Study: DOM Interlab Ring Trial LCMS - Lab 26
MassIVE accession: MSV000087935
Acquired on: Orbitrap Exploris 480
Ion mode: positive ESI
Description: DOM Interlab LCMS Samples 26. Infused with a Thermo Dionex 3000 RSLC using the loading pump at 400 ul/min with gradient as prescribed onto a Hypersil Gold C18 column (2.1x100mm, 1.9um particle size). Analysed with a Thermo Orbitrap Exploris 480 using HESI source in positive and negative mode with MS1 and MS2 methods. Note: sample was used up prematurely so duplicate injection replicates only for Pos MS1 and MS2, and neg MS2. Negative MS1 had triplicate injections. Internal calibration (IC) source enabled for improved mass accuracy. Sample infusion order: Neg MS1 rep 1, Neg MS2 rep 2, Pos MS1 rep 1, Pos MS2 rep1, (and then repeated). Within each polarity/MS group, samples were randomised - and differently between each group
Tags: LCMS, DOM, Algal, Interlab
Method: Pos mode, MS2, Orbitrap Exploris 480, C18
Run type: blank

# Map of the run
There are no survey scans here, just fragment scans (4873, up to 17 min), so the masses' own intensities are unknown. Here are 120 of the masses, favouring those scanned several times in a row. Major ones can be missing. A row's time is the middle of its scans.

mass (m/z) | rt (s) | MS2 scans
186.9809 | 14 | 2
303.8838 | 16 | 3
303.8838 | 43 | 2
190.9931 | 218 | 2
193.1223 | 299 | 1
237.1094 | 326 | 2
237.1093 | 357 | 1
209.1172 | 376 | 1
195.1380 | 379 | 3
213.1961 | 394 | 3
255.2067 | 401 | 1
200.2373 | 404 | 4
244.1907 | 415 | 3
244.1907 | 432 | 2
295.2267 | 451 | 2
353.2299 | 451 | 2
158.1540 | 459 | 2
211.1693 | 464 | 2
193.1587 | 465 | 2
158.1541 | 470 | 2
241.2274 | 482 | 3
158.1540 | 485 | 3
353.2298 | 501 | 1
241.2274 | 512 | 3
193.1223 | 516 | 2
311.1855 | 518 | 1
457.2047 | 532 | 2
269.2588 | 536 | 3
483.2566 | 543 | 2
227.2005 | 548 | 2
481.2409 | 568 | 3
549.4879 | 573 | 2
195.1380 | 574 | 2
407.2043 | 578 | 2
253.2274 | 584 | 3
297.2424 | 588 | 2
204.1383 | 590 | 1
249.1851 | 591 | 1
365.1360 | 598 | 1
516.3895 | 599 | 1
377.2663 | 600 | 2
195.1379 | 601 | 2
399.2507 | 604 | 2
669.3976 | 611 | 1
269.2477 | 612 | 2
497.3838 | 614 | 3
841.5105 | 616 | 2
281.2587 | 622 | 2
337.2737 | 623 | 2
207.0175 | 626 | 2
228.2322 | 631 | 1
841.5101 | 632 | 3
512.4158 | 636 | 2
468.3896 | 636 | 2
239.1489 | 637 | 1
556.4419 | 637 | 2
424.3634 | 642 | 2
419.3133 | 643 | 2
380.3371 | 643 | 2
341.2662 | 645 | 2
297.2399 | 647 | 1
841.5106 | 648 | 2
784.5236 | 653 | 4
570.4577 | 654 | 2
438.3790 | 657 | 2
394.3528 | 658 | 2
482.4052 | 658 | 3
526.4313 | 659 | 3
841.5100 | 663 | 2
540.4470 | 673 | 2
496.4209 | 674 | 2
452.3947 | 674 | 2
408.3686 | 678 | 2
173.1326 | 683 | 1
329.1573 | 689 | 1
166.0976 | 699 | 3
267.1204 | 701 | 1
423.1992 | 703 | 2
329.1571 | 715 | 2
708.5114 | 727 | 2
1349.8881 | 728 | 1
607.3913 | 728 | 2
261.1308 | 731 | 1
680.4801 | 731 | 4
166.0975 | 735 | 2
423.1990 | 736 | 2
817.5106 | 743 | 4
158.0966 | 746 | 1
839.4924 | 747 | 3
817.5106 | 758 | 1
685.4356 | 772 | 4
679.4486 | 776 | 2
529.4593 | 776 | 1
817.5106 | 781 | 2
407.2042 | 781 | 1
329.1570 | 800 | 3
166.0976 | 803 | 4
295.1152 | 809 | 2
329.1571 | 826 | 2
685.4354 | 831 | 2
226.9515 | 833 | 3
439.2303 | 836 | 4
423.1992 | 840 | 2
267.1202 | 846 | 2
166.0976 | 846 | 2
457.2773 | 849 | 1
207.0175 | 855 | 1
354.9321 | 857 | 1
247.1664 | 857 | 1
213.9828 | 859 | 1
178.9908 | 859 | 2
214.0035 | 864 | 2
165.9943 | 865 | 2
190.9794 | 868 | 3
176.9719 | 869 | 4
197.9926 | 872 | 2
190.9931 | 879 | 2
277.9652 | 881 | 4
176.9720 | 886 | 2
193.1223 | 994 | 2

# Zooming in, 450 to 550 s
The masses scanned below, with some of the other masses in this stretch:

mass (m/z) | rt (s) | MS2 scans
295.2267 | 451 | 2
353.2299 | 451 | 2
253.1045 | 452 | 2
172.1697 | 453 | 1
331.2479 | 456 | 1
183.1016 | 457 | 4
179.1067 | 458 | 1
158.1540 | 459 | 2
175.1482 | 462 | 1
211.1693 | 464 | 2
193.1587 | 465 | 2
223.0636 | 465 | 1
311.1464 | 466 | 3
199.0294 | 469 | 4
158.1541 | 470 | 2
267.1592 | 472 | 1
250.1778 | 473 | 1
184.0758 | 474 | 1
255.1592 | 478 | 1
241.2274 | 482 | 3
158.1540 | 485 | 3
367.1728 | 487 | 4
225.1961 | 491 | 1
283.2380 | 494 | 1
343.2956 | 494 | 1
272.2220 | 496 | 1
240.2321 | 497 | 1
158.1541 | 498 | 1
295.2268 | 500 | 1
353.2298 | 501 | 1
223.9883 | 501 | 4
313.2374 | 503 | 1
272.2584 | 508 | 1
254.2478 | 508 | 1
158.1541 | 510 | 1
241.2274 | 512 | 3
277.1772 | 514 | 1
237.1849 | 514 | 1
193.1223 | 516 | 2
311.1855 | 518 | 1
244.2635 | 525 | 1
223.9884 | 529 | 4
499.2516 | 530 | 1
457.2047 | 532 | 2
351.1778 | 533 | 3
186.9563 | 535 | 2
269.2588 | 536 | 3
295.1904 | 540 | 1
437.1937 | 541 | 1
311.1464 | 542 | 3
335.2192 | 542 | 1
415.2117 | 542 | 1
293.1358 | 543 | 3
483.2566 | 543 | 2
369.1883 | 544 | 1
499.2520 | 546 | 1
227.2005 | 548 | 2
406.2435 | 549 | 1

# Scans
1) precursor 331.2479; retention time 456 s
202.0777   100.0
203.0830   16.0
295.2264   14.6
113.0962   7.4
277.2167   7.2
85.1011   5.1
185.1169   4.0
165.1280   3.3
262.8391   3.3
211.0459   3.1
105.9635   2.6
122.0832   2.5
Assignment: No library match. No confident formula. Losses from the precursor: 2 H2O to 295.2264.

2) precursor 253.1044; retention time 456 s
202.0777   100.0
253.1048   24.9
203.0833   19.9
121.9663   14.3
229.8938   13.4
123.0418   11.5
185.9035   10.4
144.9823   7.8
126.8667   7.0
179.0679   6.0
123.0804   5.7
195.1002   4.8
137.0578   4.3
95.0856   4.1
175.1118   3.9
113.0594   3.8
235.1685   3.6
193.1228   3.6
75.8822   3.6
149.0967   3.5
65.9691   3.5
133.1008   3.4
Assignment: Best ion formula, uncertain: C11H18NaO5+. The call may need more than this one scan. Some main peaks are unassigned, so the spectrum may be mixed.

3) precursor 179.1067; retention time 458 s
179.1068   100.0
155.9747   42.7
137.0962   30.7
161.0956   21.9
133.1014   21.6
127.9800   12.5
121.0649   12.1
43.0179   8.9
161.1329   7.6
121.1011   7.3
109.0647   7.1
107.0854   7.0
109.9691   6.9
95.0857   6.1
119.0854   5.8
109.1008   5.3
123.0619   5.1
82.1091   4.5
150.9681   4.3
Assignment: Ion formula C11H15O2+; adduct and structure open. (p = 1.00).
Peak assignments:
43.0179 C2H3O+
95.0857 C7H11+
107.0854 C8H11+
109.0647 C7H9O+
109.1008 C8H13+
119.0854 C9H11+
121.0649 C8H9O+
121.1011 C9H13+
133.1014 C10H13+
137.0962 C9H13O+
161.0956 C11H13O+
179.1068 precursor

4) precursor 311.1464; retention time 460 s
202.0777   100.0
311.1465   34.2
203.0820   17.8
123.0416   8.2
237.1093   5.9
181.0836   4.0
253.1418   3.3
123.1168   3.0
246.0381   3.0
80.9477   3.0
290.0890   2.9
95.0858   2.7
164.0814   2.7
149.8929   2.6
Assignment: Best ion formula, uncertain: C14H24NaO6+. This ion alone may not settle the call. Some main peaks are unassigned, so the spectrum may be mixed.

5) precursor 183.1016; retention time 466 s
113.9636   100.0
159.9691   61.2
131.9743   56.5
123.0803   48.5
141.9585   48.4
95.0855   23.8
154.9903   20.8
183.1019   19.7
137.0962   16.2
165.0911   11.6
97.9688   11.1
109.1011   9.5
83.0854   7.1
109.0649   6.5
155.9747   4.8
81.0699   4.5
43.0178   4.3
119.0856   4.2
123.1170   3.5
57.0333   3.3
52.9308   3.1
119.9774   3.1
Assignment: Best ion formula, uncertain: C10H15O3+. This scan alone may not settle the call. Some main peaks are unassigned, so the spectrum may be mixed.

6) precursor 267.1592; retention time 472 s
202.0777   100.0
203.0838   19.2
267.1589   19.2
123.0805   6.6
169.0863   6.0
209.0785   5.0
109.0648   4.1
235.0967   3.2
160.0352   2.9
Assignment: Ion formula C15H23O4+; adduct and structure open. This scan alone may not settle the call. Some main peaks are unassigned, so the spectrum may be mixed.

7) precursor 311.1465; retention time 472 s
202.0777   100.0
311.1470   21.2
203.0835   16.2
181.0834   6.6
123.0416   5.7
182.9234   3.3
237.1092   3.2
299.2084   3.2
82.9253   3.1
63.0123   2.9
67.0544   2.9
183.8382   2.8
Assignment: Best ion formula, uncertain: C14H24NaO6+. This ion alone may not settle the call. Some main peaks are unassigned, so the spectrum may be mixed.

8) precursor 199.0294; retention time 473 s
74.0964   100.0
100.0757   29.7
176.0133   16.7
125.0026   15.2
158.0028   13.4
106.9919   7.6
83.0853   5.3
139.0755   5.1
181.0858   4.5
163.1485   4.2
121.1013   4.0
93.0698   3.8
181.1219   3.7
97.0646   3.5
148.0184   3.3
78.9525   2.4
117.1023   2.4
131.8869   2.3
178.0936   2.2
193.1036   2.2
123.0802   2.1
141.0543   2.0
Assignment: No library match. No confident formula.

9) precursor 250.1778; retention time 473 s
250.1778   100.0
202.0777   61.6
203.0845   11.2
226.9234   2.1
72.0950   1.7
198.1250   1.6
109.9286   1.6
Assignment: Ion formula C13H25NNaO2+; adduct and structure open. This ion alone may not settle the call.

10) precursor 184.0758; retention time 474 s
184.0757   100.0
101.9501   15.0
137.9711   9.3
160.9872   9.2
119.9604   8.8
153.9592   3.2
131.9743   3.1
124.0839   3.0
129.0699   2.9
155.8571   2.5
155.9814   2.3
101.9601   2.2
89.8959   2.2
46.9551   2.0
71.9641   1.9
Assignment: Likely inorganic or metal-containing ion. (p = 0.80)

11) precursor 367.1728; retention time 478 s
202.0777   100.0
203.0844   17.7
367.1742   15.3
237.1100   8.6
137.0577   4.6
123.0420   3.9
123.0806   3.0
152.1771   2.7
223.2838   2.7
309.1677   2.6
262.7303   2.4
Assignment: Best ion formula, uncertain: C17H28NaO7+. The call may need more than this one scan. Some main peaks are unassigned, so the spectrum may be mixed.

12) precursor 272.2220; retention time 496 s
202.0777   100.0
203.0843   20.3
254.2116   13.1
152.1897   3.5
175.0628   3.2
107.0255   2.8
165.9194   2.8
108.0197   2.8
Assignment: Best ion formula, uncertain: C15H30NO3+. Some main peaks are unassigned, so the spectrum may be mixed.

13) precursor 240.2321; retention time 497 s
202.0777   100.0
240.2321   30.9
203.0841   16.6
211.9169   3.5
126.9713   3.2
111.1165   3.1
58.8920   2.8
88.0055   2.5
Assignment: Ion formula C15H30NO+; adduct and structure open. May be an in-source fragment. Some main peaks are unassigned, so the spectrum may be mixed.

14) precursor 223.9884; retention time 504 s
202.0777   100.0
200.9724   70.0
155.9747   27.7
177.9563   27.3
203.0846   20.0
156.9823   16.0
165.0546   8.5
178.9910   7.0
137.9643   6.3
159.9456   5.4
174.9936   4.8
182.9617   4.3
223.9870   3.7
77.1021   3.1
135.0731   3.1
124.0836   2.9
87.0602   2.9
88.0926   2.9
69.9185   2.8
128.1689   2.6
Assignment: Likely metal adduct ion. (p = 0.80)

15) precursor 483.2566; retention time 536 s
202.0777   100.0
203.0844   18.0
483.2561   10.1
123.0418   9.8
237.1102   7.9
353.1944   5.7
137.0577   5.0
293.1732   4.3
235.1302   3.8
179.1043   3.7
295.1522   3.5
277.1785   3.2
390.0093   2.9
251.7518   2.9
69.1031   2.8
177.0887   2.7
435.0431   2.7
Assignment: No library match. Tentative formulas, best first: C23H40NaO9+ 0.64. The first would be C23H40O9 as [M+Na]+. If C23H40NaO9+: fragments: 353.1944 C17H30NaO6+, 293.1732 C15H26NaO4+, 237.1102 C11H18NaO4+, 137.0577 C6H10NaO2+, 123.0418 C5H8NaO2+.

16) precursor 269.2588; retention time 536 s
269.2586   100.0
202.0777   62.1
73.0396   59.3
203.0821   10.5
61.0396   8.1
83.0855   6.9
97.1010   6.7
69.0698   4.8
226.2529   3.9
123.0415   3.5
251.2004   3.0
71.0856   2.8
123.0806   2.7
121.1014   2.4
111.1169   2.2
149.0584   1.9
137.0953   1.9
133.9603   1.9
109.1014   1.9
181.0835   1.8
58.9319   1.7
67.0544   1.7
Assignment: Likely formula C16H32N2O ([M+H]+, ion C16H33N2O+). This scan alone may not settle the call. (p = 0.76).
Peak assignments:
69.0698 C5H9+
71.0856 C5H11+
73.0396 C2H5N2O+
83.0855 C6H11+
97.1010 C7H13+
123.0806 C8H11O+
226.2529 C15H32N+
269.2586 precursor

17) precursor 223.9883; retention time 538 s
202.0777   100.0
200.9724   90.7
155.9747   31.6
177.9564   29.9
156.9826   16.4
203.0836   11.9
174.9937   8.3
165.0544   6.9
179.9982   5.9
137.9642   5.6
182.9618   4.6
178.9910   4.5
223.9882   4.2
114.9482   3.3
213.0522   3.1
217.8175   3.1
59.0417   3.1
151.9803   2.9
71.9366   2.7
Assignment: Likely metal adduct ion. (p = 0.80)

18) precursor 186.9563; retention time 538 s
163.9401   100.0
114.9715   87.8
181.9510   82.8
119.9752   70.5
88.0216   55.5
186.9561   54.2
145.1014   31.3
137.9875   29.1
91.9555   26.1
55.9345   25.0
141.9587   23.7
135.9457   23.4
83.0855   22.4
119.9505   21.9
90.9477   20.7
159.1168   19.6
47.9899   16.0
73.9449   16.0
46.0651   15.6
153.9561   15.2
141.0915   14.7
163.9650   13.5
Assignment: Likely inorganic or metal-containing ion. (p = 0.80)

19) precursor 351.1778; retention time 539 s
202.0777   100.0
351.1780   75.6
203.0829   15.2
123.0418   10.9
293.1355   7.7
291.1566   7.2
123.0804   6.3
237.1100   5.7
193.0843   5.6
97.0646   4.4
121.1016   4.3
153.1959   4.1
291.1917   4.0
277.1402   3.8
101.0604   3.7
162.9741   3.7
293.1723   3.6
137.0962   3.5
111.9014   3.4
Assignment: Best ion formula, uncertain: C17H28NaO6+.

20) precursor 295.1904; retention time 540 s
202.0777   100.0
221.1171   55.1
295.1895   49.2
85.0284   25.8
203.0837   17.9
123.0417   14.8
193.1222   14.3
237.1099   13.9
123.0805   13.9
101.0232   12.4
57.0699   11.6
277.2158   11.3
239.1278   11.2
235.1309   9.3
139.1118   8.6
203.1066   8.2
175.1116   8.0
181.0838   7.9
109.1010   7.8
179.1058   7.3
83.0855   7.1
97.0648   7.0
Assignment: Best ion formula, uncertain: C17H27O4+. The call may need more than this one scan.

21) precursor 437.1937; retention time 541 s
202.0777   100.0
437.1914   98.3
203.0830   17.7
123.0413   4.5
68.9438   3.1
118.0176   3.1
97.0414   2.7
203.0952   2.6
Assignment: Best ion formula, uncertain: C24H30NaO6+. This ion alone may not settle the call. (p = 0.73).
Peak assignments:
123.0413 C5H8NaO2+
437.1914 precursor

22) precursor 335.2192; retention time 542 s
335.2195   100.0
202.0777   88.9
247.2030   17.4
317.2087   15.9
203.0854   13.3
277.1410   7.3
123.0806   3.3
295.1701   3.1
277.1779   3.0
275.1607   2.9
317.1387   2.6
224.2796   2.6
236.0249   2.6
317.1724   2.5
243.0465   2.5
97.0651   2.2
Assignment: Best ion formula, uncertain: C18H32NaO4+. This ion alone may not settle the call.

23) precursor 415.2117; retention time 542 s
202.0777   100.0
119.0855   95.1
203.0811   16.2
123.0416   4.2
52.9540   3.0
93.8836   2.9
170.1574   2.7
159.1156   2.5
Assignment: Best ion formula, uncertain: C24H31O6+. (p = 0.75).
Peak assignments:
119.0855 C9H11+

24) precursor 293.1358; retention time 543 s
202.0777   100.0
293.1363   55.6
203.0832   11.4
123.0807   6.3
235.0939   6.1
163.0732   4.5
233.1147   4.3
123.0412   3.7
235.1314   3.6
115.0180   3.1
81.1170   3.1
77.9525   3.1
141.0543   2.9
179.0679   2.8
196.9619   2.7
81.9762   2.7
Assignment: Ion formula C14H22NaO5+; adduct and structure open. This ion alone may not settle the call.

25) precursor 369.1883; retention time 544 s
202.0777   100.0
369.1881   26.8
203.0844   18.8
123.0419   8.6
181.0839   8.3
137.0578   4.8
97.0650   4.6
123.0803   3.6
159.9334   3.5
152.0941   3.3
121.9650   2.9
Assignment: Best ion formula, uncertain: C17H30NaO7+.

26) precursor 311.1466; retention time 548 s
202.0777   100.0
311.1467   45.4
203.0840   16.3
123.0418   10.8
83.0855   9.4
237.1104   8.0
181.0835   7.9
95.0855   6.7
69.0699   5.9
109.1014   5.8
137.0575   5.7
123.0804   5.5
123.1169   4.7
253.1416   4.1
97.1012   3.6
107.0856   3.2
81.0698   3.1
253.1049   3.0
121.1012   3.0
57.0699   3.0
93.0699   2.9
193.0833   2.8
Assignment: Best ion formula, uncertain: C14H24NaO6+. The call may need more than this one scan.

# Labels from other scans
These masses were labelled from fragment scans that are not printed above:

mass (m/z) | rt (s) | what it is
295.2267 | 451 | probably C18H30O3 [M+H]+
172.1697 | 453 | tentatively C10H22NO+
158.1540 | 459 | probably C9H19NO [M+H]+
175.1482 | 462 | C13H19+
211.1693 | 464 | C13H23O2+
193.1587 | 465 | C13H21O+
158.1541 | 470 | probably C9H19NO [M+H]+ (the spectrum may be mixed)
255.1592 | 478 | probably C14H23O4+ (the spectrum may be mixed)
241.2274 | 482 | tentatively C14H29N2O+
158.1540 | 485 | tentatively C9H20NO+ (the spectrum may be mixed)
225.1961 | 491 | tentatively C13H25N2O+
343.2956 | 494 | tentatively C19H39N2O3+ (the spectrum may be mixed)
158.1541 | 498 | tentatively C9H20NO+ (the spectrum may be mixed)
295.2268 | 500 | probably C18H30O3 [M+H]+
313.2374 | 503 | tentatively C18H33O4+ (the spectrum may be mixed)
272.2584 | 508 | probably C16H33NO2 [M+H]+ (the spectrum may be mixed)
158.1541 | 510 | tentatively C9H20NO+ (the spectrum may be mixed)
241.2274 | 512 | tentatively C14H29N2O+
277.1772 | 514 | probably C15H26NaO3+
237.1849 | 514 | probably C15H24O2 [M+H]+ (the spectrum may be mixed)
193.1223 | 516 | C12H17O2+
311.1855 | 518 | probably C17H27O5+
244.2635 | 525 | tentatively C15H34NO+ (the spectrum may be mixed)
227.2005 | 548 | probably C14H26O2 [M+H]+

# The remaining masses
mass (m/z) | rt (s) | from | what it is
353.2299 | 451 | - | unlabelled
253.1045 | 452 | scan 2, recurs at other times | tentatively C11H18NaO5+ (the spectrum may be mixed) (perhaps background, or a peak's tail)
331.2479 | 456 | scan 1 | unlabelled
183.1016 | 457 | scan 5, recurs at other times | tentatively C10H15O3+ (the spectrum may be mixed) (perhaps background, or a peak's tail)
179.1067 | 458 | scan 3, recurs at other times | C11H15O2+ (perhaps background, or a peak's tail)
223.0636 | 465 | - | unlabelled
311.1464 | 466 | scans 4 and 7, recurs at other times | tentatively C14H24NaO6+ (the spectrum may be mixed) (perhaps background, or a peak's tail)
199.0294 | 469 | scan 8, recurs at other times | unlabelled (perhaps background, or a peak's tail)
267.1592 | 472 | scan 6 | probably C15H23O4+ (the spectrum may be mixed)
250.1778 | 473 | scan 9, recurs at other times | probably C13H25NNaO2+ (perhaps background, or a peak's tail)
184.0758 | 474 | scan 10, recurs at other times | probably an inorganic or metal-containing ion (perhaps background, or a peak's tail)
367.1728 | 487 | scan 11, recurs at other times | tentatively C17H28NaO7+ (the spectrum may be mixed) (perhaps background, or a peak's tail)
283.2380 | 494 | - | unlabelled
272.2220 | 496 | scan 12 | tentatively C15H30NO3+ (the spectrum may be mixed)
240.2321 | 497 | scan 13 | probably C15H30NO+ (the spectrum may be mixed)
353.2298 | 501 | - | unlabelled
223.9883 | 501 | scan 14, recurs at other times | probably a metal adduct ion (perhaps background, or a peak's tail)
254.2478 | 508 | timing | probably [M+H-H2O]+ of the molecule that gives 272.2584 (C16H33NO2)
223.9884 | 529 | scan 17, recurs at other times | probably a metal adduct ion (perhaps background, or a peak's tail)
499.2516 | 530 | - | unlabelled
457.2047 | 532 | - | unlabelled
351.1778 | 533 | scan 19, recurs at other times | tentatively C17H28NaO6+ (perhaps background, or a peak's tail)
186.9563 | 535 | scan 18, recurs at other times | probably an inorganic or metal-containing ion (perhaps background, or a peak's tail)
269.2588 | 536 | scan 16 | probably C16H32N2O [M+H]+
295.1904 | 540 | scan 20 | tentatively C17H27O4+
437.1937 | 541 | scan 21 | tentatively C24H30NaO6+
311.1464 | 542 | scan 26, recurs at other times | tentatively C14H24NaO6+ (perhaps background, or a peak's tail)
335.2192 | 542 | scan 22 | tentatively C18H32NaO4+
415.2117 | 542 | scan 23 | tentatively C24H31O6+
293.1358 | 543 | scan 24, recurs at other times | probably C14H22NaO5+ (perhaps background, or a peak's tail)
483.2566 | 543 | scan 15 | unlabelled
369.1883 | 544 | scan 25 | tentatively C17H30NaO7+
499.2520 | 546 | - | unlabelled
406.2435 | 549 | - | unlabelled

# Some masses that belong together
- At 508 s, 2 masses probably come from one molecule, C16H33NO2: 272.2584 [M+H]+ and 254.2478 [M+H-H2O]+.